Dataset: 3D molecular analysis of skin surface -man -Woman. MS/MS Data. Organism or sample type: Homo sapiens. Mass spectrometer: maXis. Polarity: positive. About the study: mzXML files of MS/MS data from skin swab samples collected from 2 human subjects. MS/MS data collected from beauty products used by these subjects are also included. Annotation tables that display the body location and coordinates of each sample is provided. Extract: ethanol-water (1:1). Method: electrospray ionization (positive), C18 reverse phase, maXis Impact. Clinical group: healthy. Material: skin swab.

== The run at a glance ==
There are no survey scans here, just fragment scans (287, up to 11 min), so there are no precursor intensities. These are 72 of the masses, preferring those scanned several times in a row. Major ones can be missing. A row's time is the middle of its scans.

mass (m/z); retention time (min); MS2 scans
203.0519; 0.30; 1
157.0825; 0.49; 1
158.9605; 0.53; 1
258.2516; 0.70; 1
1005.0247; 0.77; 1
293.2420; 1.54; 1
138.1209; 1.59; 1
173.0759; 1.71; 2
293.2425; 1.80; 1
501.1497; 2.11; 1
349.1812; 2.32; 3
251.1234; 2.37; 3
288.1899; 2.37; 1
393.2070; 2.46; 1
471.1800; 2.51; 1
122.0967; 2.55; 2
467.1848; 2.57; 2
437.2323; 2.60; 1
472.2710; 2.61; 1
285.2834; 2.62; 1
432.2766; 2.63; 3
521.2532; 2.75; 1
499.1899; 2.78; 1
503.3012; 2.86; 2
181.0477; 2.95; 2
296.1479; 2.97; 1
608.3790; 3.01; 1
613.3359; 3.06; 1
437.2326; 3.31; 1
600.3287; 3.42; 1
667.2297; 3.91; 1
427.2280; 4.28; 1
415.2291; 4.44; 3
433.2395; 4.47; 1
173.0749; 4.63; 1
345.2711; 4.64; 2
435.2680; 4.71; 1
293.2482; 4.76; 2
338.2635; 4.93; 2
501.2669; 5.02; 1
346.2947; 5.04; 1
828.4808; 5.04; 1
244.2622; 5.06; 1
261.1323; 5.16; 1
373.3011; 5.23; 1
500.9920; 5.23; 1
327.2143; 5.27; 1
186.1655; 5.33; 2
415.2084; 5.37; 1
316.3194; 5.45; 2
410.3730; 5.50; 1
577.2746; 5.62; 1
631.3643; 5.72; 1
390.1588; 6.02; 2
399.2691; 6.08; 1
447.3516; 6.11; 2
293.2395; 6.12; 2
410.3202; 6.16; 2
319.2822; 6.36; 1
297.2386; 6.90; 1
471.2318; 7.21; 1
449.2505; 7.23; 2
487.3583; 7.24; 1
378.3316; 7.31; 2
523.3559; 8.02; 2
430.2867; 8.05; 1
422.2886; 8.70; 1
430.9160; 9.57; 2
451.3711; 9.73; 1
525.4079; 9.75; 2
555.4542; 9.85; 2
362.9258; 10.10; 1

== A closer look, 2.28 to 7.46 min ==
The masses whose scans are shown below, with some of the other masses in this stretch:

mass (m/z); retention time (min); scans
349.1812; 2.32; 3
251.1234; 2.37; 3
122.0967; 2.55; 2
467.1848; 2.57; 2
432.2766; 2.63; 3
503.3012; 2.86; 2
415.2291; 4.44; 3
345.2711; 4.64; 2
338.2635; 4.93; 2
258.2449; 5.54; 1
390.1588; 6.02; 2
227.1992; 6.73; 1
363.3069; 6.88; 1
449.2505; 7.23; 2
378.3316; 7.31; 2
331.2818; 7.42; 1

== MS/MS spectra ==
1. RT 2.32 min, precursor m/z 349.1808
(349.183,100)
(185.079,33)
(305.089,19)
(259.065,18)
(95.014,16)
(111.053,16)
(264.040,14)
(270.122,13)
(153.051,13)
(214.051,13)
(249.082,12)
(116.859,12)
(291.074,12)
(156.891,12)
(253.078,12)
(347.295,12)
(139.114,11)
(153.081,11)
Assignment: Ion formula probably C14H30NaO8+. This ion alone may not settle the call. Some main peaks are unassigned, so the spectrum may be mixed.

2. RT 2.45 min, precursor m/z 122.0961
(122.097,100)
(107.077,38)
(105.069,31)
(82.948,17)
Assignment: Ion formula C8H12N+; adduct and structure open.

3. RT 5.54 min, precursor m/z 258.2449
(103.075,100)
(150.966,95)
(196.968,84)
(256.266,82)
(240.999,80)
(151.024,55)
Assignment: Ion formula probably C15H32NO2+.

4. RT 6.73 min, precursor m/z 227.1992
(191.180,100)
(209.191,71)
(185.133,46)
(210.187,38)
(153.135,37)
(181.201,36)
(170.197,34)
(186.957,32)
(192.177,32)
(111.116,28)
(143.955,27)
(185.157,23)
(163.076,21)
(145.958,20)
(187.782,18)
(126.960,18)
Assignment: Ion formula probably C14H27O2+. Some main peaks are unassigned, so the spectrum may be mixed.

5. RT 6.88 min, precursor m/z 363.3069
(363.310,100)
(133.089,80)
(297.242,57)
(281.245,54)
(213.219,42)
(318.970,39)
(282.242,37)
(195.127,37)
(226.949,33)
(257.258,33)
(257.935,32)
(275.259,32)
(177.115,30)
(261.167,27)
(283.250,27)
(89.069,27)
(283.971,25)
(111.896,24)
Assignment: Ion formula probably C20H43O5+. This scan alone may not settle the call. Some main peaks are unassigned, so the spectrum may be mixed.

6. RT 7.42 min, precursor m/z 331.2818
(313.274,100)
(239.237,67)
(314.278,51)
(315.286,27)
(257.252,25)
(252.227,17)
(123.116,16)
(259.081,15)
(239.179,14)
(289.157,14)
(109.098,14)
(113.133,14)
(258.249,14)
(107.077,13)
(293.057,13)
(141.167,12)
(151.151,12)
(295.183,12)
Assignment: A weak lead: MG 16:0, C19H38O4, [M+H]+. Some main peaks are unassigned, so the spectrum may be mixed.

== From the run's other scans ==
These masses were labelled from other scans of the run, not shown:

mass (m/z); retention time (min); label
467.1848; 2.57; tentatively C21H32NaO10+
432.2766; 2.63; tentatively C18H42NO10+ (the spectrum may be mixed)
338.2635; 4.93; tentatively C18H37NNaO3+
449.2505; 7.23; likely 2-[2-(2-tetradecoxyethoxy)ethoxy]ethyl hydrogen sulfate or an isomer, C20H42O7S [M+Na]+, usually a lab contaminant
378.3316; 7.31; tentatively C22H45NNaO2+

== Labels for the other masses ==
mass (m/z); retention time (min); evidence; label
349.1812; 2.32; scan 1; tentatively C14H30NaO8+ (the spectrum may be mixed)
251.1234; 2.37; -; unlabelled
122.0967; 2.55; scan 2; probably C8H12N+
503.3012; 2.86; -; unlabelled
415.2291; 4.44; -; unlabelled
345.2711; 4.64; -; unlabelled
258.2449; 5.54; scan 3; tentatively C15H32NO2+
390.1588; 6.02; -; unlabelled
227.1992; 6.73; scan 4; tentatively C14H27O2+ (the spectrum may be mixed)
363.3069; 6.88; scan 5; tentatively C20H43O5+ (the spectrum may be mixed)
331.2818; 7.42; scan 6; tentatively MG 16:0, C19H38O4 [M+H]+ (the spectrum may be mixed)